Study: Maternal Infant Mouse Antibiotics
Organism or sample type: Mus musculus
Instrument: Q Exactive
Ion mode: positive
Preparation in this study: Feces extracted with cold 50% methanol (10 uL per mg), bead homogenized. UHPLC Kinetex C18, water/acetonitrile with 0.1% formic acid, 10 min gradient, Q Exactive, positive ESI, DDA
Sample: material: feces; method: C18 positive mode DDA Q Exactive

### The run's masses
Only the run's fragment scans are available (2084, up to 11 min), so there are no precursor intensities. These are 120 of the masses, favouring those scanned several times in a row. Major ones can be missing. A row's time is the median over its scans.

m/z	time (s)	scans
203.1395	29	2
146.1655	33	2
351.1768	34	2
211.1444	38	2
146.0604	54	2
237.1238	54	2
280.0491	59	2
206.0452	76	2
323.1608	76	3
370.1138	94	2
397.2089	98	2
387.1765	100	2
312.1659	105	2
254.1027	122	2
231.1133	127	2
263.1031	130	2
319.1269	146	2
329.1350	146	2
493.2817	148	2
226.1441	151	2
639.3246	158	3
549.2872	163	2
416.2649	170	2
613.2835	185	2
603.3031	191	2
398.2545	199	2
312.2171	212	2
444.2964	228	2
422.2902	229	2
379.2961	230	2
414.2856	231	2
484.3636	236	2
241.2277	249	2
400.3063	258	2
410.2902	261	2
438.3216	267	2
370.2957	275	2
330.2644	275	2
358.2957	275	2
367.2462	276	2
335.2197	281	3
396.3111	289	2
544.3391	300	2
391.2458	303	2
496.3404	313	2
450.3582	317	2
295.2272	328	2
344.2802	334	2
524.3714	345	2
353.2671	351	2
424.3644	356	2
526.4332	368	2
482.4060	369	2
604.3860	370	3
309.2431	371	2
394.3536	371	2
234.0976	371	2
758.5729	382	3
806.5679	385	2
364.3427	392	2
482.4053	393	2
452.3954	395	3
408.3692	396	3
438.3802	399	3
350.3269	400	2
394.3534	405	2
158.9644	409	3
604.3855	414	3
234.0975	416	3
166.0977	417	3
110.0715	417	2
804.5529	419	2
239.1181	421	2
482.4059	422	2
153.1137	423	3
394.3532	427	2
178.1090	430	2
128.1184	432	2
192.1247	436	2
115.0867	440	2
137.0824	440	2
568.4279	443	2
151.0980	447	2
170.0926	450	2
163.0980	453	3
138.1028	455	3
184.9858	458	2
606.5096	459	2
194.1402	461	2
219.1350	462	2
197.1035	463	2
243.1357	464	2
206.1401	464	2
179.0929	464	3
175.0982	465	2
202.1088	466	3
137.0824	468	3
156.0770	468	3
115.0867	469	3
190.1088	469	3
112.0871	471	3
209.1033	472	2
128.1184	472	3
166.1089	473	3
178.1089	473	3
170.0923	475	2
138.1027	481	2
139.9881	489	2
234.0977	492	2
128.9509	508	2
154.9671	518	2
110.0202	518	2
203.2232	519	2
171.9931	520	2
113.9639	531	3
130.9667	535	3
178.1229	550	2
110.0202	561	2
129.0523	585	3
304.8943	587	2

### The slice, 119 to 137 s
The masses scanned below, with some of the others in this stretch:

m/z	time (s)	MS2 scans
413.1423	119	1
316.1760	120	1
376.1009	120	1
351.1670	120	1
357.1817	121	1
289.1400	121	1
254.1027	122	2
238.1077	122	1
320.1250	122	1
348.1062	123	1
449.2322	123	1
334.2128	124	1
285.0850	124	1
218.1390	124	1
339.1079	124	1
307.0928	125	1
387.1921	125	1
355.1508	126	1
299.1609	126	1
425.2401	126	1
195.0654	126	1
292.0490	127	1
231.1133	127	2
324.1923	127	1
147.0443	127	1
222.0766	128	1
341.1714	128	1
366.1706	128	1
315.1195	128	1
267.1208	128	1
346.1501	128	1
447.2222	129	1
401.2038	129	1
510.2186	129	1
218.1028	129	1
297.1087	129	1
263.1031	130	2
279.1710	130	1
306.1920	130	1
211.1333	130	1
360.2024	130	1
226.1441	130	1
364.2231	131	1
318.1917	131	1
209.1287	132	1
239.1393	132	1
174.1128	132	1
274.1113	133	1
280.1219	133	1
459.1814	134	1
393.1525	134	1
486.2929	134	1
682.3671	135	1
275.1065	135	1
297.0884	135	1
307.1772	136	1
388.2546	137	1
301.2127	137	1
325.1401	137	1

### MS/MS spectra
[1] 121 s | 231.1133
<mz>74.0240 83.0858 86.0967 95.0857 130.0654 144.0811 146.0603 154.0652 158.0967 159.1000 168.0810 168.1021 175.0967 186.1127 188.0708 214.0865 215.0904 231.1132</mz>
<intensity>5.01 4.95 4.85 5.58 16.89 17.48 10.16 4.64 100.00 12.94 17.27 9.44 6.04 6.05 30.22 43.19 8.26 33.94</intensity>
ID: Level 3: C13H14N2O2 | [M+H]+ | Tetrahydroharman-3-carboxylic acid or isomer | CC1NC(C(=O)O)Cc2c1[nH]c1ccccc21.
Annotated peaks: 74.0240: C2H4NO2+; 130.0654: C9H8N+; 144.0811: C10H10N+ (C3H5NO2 lost); 146.0603: C9H8NO+ (C4H7NO lost); 154.0652: C11H8N+ (C2H7NO2 lost); 158.0967: C11H12N+ (C2H3NO2 lost); 168.0810: C12H10N+ (CH5NO2 lost); 188.0708: C11H10NO2+ (C2H5N lost); 214.0865: C13H12NO2+ (NH3 lost); 231.1132: precursor

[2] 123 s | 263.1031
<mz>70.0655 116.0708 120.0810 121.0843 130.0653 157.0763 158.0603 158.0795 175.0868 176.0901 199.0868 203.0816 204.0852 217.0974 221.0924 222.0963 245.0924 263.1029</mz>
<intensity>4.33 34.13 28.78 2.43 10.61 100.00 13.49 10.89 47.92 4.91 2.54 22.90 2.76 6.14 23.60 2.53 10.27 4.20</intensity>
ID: The ion is C13H15N2O4+. Class: Indoles and derivatives.
Annotated peaks: 70.0655: C4H8N+; 116.0708: C5H10NO2+; 120.0810: C8H10N+; 130.0653: C9H8N+; 157.0763: C10H9N2+; 158.0603: C10H8NO+; 175.0868: C10H11N2O+ (C3H4O3 lost); 203.0816: C11H11N2O2+ (C2H4O2 lost); 217.0974: C12H13N2O2+ (CH2O2 lost); 221.0924: C11H13N2O3+ (C2H2O lost); 245.0924: C13H13N2O3+ (H2O lost); 263.1029: precursor

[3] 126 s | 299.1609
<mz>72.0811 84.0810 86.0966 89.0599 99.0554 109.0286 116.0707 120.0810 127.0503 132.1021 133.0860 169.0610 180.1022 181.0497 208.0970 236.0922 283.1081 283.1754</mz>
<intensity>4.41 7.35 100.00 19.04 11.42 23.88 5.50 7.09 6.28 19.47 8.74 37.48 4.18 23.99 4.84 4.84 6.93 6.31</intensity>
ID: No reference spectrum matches. Candidate ion formulas, none certain: C14H23N2O5+, score 0.33. Low-mass fragments fit 169.0610 C7H9N2O3+, 133.0860 C6H13O3+, 132.1021 C6H14NO2+, 127.0503 C5H7N2O2+, 120.0810 C8H10N+, 116.0707 C5H10NO2+, 109.0286 C6H5O2+, 99.0554 C4H7N2O+, 89.0599 C4H9O2+, 86.0966 C5H12N+, 84.0810 C5H10N+. Commonly read as 89.0599 (polyethylene glycol unit), 86.0966 (leucine or isoleucine immonium), though other structures fit.

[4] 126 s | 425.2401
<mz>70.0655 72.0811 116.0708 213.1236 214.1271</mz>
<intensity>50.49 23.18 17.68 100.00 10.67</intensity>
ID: The ion is C20H33N4O6+. Class: Polypeptides.
Annotated peaks: 70.0655: C4H8N+; 72.0811: C4H10N+; 116.0708: C5H10NO2+; 213.1236: C10H17N2O3+

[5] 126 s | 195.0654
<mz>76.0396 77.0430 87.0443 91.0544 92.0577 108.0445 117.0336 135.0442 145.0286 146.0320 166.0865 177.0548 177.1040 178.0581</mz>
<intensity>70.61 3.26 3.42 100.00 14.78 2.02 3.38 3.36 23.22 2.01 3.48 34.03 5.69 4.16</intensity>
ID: Likely formula C10H10O4 ([M+H]+, ion C10H11O4+).
Structure candidates for C10H10O4 [M+H]+, most likely first: 3-(benzyloxy)-3-oxopropanoic acid, O=C(O)CC(=O)OCc1ccccc1: 0.13; 2-(2-phenylacetyl)oxyacetic acid, O=C(O)COC(=O)Cc1ccccc1: 0.04; other: 0.83
Annotated peaks: 91.0544: C7H7+; 145.0286: C9H5O2+; 177.0548: C10H9O3+ (H2O lost)

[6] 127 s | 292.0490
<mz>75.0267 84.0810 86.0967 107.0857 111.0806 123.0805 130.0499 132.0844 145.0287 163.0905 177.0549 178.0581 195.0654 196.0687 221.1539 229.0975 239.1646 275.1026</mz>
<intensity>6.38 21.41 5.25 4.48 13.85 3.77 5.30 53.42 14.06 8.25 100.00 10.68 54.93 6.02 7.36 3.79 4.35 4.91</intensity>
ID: Best ion formula, uncertain: C10H14NO7S+.

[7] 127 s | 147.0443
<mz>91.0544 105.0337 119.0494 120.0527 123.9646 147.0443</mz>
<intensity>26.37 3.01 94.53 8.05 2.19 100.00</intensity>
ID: The ion is C9H7O2+. May be an in-source fragment.
Annotated peaks: 91.0544: C7H7+ (C2O2 lost); 119.0494: C8H7O+ (CO lost); 147.0443: precursor

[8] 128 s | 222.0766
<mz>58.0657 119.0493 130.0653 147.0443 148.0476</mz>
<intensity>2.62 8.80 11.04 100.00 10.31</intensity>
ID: The ion is C11H12NO4+.
Annotated peaks: 119.0493: C8H7O+; 130.0653: C9H8N+ (C2H4O4 lost); 147.0443: C9H7O2+ (C2H5NO2 lost)

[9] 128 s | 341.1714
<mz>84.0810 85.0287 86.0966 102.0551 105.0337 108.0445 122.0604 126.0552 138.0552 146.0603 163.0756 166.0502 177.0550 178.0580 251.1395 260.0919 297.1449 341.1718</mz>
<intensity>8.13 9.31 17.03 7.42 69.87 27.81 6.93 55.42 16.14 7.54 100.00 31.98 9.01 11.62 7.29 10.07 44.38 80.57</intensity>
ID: Best ion formula, uncertain: C16H25N2O6+.
Annotated peaks: 84.0810: C5H10N+; 85.0287: C4H5O2+; 86.0966: C5H12N+; 102.0551: C4H8NO2+; 105.0337: C7H5O+; 108.0445: C6H6NO+; 122.0604: C7H8NO+; 126.0552: C6H8NO2+; 138.0552: C7H8NO2+; 146.0603: C9H8NO+; 163.0756: C10H11O2+; 166.0502: C8H8NO3+; 177.0550: C10H9O3+; 251.1395: C13H19N2O3+ (C3H6O3 lost); 260.0919: C14H14NO4+; 297.1449: C14H21N2O5+ (C2H4O lost); 341.1718: precursor

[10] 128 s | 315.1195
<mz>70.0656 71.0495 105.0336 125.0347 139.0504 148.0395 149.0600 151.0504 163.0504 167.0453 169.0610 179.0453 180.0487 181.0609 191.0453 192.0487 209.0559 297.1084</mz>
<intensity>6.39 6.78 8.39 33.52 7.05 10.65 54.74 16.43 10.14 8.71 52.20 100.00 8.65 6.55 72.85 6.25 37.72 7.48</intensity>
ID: Likely formula C13H18N2O7 ([M+H]+, ion C13H19N2O7+).
Annotated peaks: 70.0656: C4H8N+; 71.0495: C4H7O+; 105.0336: C7H5O+; 125.0347: C5H5N2O2+; 139.0504: C6H7N2O2+; 148.0395: C8H6NO2+; 149.0600: C9H9O2+; 151.0504: C7H7N2O2+; 163.0504: C8H7N2O2+; 167.0453: C7H7N2O3+; 169.0610: C7H9N2O3+; 179.0453: C8H7N2O3+; 181.0609: C8H9N2O3+; 209.0559: C9H9N2O4+; 297.1084: C13H17N2O6+ (H2O lost)

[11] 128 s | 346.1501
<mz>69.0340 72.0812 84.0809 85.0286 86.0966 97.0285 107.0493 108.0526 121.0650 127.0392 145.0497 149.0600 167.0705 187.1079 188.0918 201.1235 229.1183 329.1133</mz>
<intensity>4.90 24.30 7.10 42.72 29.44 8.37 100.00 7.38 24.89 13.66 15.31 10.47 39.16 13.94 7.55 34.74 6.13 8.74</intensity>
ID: The ion is C15H24NO8+.
Annotated peaks: 69.0340: C4H5O+; 85.0286: C4H5O2+; 97.0285: C5H5O2+; 107.0493: C7H7O+; 121.0650: C8H9O+; 127.0392: C6H7O3+; 145.0497: C6H9O4+; 149.0600: C9H9O2+; 167.0705: C9H11O3+; 188.0918: C8H14NO4+

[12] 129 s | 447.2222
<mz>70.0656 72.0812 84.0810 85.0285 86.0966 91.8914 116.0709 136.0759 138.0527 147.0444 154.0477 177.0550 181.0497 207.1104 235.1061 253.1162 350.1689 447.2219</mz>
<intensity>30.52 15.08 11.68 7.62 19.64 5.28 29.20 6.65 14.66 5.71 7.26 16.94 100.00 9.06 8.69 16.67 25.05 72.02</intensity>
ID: Likely formula C20H32N4O6 ([M+Na]+, ion C20H32N4NaO6+). Class: Polypeptides. This ion alone may not settle the call.
Annotated peaks: 70.0656: C4H8N+; 72.0812: C4H10N+; 84.0810: C5H10N+; 85.0285: C4H5O2+; 86.0966: C5H12N+; 116.0709: C5H10NO2+; 136.0759: C8H10NO+; 138.0527: C5H9NNaO2+; 147.0444: C9H7O2+; 154.0477: C5H9NNaO3+; 177.0550: C10H9O3+; 207.1104: C9H16N2NaO2+; 235.1061: C10H16N2NaO3+; 253.1162: C10H18N2NaO4+; 350.1689: C15H25N3NaO5+ (C5H7NO lost); 447.2219: precursor

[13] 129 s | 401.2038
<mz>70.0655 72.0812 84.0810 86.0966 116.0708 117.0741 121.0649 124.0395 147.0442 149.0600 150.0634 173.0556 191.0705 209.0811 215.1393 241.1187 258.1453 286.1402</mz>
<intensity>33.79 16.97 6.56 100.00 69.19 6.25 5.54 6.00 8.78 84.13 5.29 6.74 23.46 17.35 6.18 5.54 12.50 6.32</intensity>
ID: Likely formula C17H28N4O7 ([M+H]+, ion C17H29N4O7+).
Annotated peaks: 70.0655: C4H8N+; 72.0812: C4H10N+; 84.0810: C5H10N+; 86.0966: C5H12N+; 116.0708: C5H10NO2+; 121.0649: C8H9O+; 124.0395: C6H6NO2+; 147.0442: C9H7O2+; 149.0600: C9H9O2+; 173.0556: C6H9N2O4+; 191.0705: C11H11O3+; 209.0811: C11H13O4+; 215.1393: C10H19N2O3+; 241.1187: C11H17N2O4+; 258.1453: C11H20N3O4+; 286.1402: C12H20N3O5+

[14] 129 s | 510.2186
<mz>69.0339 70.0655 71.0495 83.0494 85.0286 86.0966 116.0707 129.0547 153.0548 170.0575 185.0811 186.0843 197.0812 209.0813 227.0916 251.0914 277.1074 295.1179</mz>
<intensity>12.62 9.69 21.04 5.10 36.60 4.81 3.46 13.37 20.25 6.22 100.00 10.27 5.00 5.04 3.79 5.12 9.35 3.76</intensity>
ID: The ion is C21H36NO13+.
Annotated peaks: 69.0339: C4H5O+; 71.0495: C4H7O+; 83.0494: C5H7O+; 85.0286: C4H5O2+; 129.0547: C6H9O3+; 153.0548: C8H9O3+; 185.0811: C9H13O4+; 197.0812: C10H13O4+; 209.0813: C11H13O4+; 251.0914: C13H15O5+; 277.1074: C15H17O5+

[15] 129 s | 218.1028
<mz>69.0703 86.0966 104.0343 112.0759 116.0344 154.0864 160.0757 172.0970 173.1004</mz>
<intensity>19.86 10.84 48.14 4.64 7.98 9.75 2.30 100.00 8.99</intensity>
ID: Likely formula C9H15NO5 ([M+H]+, ion C9H16NO5+). Class: Carboxylic acids and derivatives.
Structure candidates for C9H15NO5 [M+H]+, most likely first: 2-[(2-carboxyacetyl)amino]-3-methylpentanoic acid, CCC(C)C(NC(=O)CC(=O)O)C(=O)O (in silico): 0.19; other: 0.81
Annotated peaks: 69.0703: C5H9+; 86.0966: C5H12N+; 104.0343: C3H6NO3+; 112.0759: C6H10NO+; 116.0344: C4H6NO3+; 154.0864: C8H12NO2+ (CH2O2 + H2O lost); 172.0970: C8H14NO3+ (CH2O2 lost)

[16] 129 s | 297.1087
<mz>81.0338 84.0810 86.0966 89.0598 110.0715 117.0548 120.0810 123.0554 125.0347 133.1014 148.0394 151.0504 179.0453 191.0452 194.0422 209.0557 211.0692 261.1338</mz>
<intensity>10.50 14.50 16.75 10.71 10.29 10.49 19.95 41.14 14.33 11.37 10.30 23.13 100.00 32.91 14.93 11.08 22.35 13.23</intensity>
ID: Best ion formula, uncertain: C13H17N2O6+.
Annotated peaks: 81.0338: C5H5O+; 84.0810: C5H10N+; 86.0966: C5H12N+; 89.0598: C4H9O2+; 117.0548: C5H9O3+; 120.0810: C8H10N+; 123.0554: C6H7N2O+; 125.0347: C5H5N2O2+; 133.1014: C10H13+; 148.0394: C8H6NO2+; 151.0504: C7H7N2O2+; 179.0453: C8H7N2O3+; 191.0452: C9H7N2O3+; 209.0557: C9H9N2O4+ (C4H8O2 lost)

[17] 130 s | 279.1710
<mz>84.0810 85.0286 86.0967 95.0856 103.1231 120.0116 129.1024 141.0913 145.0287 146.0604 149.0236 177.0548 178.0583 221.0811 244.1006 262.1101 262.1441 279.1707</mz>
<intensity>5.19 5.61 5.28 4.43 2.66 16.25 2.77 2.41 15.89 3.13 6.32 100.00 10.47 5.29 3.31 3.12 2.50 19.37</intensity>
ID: [M+H]+ of C15H22N2O3; best candidate, uncertain: Feruloylcadaverine, COc1cc(C=CC(=O)NCCCCCN)ccc1O. Class: Cinnamic acids and derivatives.
Structure candidates for C15H22N2O3 [M+H]+, most likely first: Feruloylcadaverine, COc1cc(C=CC(=O)NCCCCCN)ccc1O: 0.63; other: 0.37
Annotated peaks: 84.0810: C5H10N+; 85.0286: C4H5O2+; 86.0967: C5H12N+; 95.0856: C7H11+; 145.0287: C9H5O2+; 149.0236: C8H5O3+; 177.0548: C10H9O3+; 279.1707: precursor

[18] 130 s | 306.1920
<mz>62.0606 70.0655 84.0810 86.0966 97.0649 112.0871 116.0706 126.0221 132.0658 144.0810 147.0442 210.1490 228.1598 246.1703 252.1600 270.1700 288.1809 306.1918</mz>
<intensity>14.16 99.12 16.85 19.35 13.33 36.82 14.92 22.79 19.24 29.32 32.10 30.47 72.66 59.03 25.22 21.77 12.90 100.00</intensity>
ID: Best ion formula, uncertain: C14H28NO6+. A better scan would help confirm this.
Annotated peaks: 62.0606: C2H8NO+; 70.0655: C4H8N+; 84.0810: C5H10N+; 86.0966: C5H12N+; 97.0649: C6H9O+; 116.0706: C5H10NO2+; 132.0658: C5H10NO3+; 144.0810: C10H10N+; 147.0442: C9H7O2+; 210.1490: C12H20NO2+; 228.1598: C12H22NO3+ (C2H6O3 lost); 246.1703: C12H24NO4+ (C2H4O2 lost); 252.1600: C14H22NO3+ (3 H2O lost); 270.1700: C14H24NO4+ (2 H2O lost); 288.1809: C14H26NO5+ (H2O lost); 306.1918: precursor

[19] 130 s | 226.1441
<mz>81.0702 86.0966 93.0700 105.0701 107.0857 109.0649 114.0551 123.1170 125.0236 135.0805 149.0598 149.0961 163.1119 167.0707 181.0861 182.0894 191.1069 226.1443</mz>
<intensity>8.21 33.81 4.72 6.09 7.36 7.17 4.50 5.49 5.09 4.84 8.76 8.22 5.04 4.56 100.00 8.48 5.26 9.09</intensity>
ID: The ion is C12H20NO3+.
Annotated peaks: 81.0702: C6H9+; 86.0966: C5H12N+; 93.0700: C7H9+; 105.0701: C8H9+; 107.0857: C8H11+; 109.0649: C7H9O+; 114.0551: C5H8NO2+; 123.1170: C9H15+; 125.0236: C6H5O3+; 135.0805: C9H11O+ (C3H9NO2 lost); 149.0598: C9H9O2+; 149.0961: C10H13O+ (C2H7NO2 lost); 163.1119: C11H15O+ (CH5NO2 lost); 167.0707: C9H11O3+ (C3H9N lost); 181.0861: C10H13O3+ (C2H7N lost); 191.1069: C12H15O2+ (H2O + NH3 lost); 226.1443: precursor

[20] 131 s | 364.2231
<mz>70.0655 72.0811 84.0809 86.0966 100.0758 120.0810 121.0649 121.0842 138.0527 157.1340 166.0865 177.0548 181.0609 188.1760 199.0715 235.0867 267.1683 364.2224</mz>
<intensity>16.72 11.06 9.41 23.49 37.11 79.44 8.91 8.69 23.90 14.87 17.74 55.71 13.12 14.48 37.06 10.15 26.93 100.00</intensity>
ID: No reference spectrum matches. Formula: undetermined. Low-mass fragments fit 166.0865 C9H12NO2+, 157.1340 C8H17N2O+, 121.0649 C8H9O+, 120.0810 C8H10N+, 100.0758 C5H10NO+, 86.0966 C5H12N+, 84.0809 C5H10N+, 72.0811 C4H10N+, 70.0655 C4H8N+. Commonly read as 120.0810 (phenylalanine immonium), 86.0966 (leucine or isoleucine immonium), 70.0655 (proline immonium), though other structures fit.

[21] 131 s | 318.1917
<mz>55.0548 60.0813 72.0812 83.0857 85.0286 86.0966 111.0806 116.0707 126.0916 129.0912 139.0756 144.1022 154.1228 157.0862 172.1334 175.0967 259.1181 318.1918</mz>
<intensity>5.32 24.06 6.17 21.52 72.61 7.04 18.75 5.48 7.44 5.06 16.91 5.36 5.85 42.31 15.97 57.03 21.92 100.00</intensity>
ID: Fragments are those of a acylcarnitine. Mass fits CAR 8:1;O2, C15H27NO6, as [M+H]+.
Annotated peaks: 55.0548: C4H7+; 60.0813: C3H10N+; 72.0812: C4H10N+; 83.0857: C6H11+; 85.0286: C4H5O2+; 86.0966: C5H12N+; 111.0806: C7H11O+; 116.0707: C5H10NO2+; 126.0916: C7H12NO+; 129.0912: C7H13O2+; 139.0756: C8H11O2+; 144.1022: C7H14NO2+; 154.1228: C9H16NO+; 157.0862: C8H13O3+; 172.1334: C9H18NO2+; 175.0967: C8H15O4+; 259.1181: C12H19O6+ (C3H9N lost); 318.1918: precursor

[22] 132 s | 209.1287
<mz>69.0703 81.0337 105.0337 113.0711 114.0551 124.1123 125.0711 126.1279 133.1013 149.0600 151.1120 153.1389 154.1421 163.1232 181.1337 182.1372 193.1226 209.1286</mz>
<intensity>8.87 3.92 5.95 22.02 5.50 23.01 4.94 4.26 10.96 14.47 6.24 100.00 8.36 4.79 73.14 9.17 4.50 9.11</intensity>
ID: Best ion formula, uncertain: C11H17N2O2+.
Annotated peaks: 69.0703: C5H9+; 105.0337: C7H5O+; 113.0711: C5H9N2O+ (C6H8O lost); 114.0551: C5H8NO2+ (C6H9N lost); 124.1123: C8H14N+ (C3H3NO2 lost); 125.0711: C6H9N2O+ (C5H8O lost); 126.1279: C8H16N+ (C3HNO2 lost); 133.1013: C10H13+ (CH4N2O2 lost); 149.0600: C9H9O2+ (C2H8N2 lost); 151.1120: C10H15O+ (CH2N2O lost); 153.1389: C9H17N2+ (C2O2 lost); 163.1232: C10H15N2+ (CH2O2 lost); 181.1337: C10H17N2O+ (CO lost); 209.1286: precursor

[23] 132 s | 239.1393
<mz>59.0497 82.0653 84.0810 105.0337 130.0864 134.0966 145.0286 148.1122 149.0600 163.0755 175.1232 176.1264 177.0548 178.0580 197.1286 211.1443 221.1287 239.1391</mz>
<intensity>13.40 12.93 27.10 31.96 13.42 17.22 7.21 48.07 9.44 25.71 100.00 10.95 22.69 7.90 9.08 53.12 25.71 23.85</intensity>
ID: Best ion formula, uncertain: C12H19N2O3+. Class: Carboxylic acids and derivatives.
Structure candidates for C12H18N2O3 [M+H]+, most likely first: 2-amino-6-(2-formyl-5-methylpyrrol-1-yl)hexanoic acid, Cc1ccc(C=O)n1CCCCC(N)C(=O)O (in silico): 0.19; other: 0.81
Annotated peaks: 59.0497: C3H7O+; 82.0653: C5H8N+; 84.0810: C5H10N+; 105.0337: C7H5O+; 130.0864: C6H12NO2+; 134.0966: C9H12N+; 148.1122: C10H14N+ (C2H5NO3 lost); 149.0600: C9H9O2+ (C3H10N2O lost); 163.0755: C10H11O2+ (C2H8N2O lost); 175.1232: C11H15N2+ (CH2O2 + H2O lost); 197.1286: C10H17N2O2+ (C2H2O lost); 211.1443: C11H19N2O2+ (CO lost); 221.1287: C12H17N2O2+ (H2O lost); 239.1391: precursor

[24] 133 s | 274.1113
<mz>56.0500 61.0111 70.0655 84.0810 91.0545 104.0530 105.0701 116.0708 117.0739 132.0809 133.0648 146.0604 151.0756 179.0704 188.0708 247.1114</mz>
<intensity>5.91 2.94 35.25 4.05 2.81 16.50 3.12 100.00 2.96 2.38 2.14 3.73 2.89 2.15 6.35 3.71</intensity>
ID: Best ion formula, uncertain: C12H20NO4S+.
Annotated peaks: 56.0500: C3H6N+; 70.0655: C4H8N+; 84.0810: C5H10N+; 104.0530: C4H10NS+; 116.0708: C5H10NO2+; 188.0708: C11H10NO2+

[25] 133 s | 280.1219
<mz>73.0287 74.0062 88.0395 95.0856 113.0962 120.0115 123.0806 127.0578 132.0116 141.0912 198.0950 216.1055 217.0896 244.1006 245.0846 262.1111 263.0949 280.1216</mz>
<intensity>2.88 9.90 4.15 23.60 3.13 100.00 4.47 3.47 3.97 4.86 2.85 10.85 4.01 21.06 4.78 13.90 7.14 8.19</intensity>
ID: Likely formula C11H21NO5S ([M+H]+, ion C11H22NO5S+). Class: Carboxylic acids and derivatives.
Structure candidates for C11H21NO5S [M+H]+, most likely first: CCCCCC(O)C(SCC(N)C(=O)O)C(=O)O (in silico): 0.15; other: 0.85
Annotated peaks: 74.0062: C2H4NS+; 88.0395: C3H6NO2+; 95.0856: C7H11+; 120.0115: C3H6NO2S+; 123.0806: C8H11O+; 141.0912: C8H13O2+; 216.1055: C10H18NO2S+ (CH2O2 + H2O lost); 217.0896: C10H17O3S+ (CH5NO2 lost); 244.1006: C11H18NO3S+ (2 H2O lost); 245.0846: C11H17O4S+ (H2O + NH3 lost); 262.1111: C11H20NO4S+ (H2O lost); 263.0949: C11H19O5S+ (NH3 lost); 280.1216: precursor

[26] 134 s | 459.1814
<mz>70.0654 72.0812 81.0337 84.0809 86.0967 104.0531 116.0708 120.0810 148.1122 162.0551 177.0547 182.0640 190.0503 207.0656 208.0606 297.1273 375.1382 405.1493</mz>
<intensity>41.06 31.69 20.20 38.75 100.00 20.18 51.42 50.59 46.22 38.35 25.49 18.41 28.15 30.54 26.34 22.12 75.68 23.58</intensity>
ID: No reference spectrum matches. Formula: undetermined. Precursor loses 3 H2O to 405.1493, C6H10O5 to 297.1273. Low-mass fragments fit 148.1122 C10H14N+, 120.0810 C8H10N+, 116.0708 C5H10NO2+, 86.0967 C5H12N+, 84.0809 C5H10N+, 81.0337 C5H5O+, 72.0812 C4H10N+, 70.0654 C4H8N+. Commonly read as 120.0810 (phenylalanine immonium), 86.0967 (leucine or isoleucine immonium), 84.0809 (lysine or pipecolate immonium), though other structures fit.

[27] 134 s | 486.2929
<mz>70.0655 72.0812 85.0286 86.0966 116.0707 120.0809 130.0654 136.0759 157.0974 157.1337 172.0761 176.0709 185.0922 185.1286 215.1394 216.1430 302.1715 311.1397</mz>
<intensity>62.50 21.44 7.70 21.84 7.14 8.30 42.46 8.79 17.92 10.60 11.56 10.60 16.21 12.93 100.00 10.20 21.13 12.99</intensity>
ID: Likely formula C22H39N5O7 ([M+H]+, ion C22H40N5O7+). Class: Polypeptides.
Annotated peaks: 70.0655: C4H8N+; 72.0812: C4H10N+; 85.0286: C4H5O2+; 86.0966: C5H12N+; 116.0707: C5H10NO2+; 120.0809: C8H10N+; 130.0654: C9H8N+; 136.0759: C8H10NO+; 157.0974: C7H13N2O2+; 157.1337: C8H17N2O+; 172.0761: C11H10NO+; 176.0709: C10H10NO2+; 185.0922: C8H13N2O3+; 185.1286: C9H17N2O2+; 215.1394: C10H19N2O3+; 302.1715: C13H24N3O5+

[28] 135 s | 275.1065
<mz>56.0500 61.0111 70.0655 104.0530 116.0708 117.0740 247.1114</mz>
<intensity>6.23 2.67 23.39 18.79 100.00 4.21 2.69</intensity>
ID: Likely formula C11H18N2O4S ([M+H]+, ion C11H19N2O4S+).
Structure candidates for C11H18N2O4S [M+H]+, most likely first: CSCCC(NC=O)C(=O)N1CCCC1C(=O)O (in silico): 0.23; other: 0.77
Annotated peaks: 56.0500: C3H6N+; 70.0655: C4H8N+; 104.0530: C4H10NS+; 116.0708: C5H10NO2+

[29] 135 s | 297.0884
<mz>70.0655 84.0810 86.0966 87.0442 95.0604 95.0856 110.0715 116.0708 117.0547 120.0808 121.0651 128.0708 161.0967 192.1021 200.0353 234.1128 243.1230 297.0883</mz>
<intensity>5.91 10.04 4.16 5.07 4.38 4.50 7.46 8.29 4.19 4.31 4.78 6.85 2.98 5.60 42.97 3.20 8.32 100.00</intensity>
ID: Appears at about the same time as scan 28, and the two masses fit one molecule, C11H18N2O4S, as [M+H]+ there and [M+Na]+ here. That would make the ion C11H18N2NaO4S+.
Annotated peaks: 70.0655: C4H8N+; 84.0810: C5H10N+; 86.0966: C5H12N+; 87.0442: C4H7O2+; 95.0604: C5H7N2+; 95.0856: C7H11+; 116.0708: C5H10NO2+; 117.0547: C5H9O3+; 120.0808: C8H10N+; 121.0651: C8H9O+; 128.0708: C6H10NO2+; 161.0967: C11H13O+; 192.1021: C11H14NO2+; 200.0353: C6H11NNaO3S+ (C5H7NO lost); 297.0883: precursor

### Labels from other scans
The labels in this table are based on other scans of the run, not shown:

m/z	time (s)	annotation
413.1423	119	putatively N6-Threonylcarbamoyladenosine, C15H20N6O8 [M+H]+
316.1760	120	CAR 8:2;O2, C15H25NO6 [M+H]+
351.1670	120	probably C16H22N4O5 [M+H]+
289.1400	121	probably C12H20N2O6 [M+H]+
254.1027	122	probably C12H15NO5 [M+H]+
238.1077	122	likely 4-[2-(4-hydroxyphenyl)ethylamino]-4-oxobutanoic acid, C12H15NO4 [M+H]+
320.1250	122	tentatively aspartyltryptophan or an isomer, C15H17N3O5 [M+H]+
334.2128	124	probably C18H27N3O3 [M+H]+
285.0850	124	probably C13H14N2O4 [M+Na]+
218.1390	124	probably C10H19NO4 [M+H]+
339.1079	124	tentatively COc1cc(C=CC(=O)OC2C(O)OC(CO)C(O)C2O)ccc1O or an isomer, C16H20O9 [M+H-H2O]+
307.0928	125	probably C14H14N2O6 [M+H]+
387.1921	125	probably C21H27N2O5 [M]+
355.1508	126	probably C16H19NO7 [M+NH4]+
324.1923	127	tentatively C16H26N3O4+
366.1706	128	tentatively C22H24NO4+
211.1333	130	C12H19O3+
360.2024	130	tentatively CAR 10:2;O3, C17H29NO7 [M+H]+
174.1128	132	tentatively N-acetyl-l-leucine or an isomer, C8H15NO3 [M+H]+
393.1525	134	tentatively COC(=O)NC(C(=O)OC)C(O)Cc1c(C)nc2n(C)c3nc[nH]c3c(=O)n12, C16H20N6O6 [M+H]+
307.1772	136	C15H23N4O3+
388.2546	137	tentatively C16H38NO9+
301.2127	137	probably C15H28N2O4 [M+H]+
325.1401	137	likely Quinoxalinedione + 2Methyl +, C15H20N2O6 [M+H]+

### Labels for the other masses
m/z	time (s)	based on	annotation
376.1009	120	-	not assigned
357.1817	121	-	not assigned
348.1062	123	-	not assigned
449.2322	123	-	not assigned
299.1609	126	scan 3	not assigned
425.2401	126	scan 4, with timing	probably [M+H]+ of the molecule that gives 447.2222 (C20H32N4O6)
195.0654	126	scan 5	probably C10H10O4 [M+H]+
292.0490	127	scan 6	tentatively C10H14NO7S+
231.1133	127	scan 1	tentatively Tetrahydroharman-3-carboxylic acid or an isomer, C13H14N2O2 [M+H]+
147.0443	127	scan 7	C9H7O2+
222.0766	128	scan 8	C11H12NO4+
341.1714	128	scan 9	tentatively C16H25N2O6+
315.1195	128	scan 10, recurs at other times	probably C13H18N2O7 [M+H]+ (perhaps background, or a peak's tail)
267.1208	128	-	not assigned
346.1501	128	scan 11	C15H24NO8+
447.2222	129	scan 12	probably C20H32N4O6 [M+Na]+
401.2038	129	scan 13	probably C17H28N4O7 [M+H]+
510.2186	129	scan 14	C21H36NO13+
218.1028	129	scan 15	probably C9H15NO5 [M+H]+
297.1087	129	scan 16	tentatively C13H17N2O6+
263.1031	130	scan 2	C13H15N2O4+
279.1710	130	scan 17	tentatively Feruloylcadaverine, C15H22N2O3 [M+H]+
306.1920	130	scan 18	tentatively C14H28NO6+
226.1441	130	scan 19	C12H20NO3+
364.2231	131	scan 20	not assigned
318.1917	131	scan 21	CAR 8:1;O2, C15H27NO6 [M+H]+
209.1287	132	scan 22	tentatively C11H17N2O2+
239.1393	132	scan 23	tentatively C12H19N2O3+
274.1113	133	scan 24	tentatively C12H20NO4S+
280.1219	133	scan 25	probably C11H21NO5S [M+H]+
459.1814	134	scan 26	not assigned
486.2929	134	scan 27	probably C22H39N5O7 [M+H]+
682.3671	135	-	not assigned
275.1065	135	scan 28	probably C11H18N2O4S [M+H]+
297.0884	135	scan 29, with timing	probably [M+Na]+ of the molecule that gives 275.1065 (C11H18N2O4S)

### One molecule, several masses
- At 129 s, 2 masses probably come from one molecule, C20H32N4O6: 447.2222 [M+Na]+ and 425.2401 [M+H]+.
- At 135 s, 2 masses probably come from one molecule, C11H18N2O4S: 275.1065 [M+H]+ and 297.0884 [M+Na]+.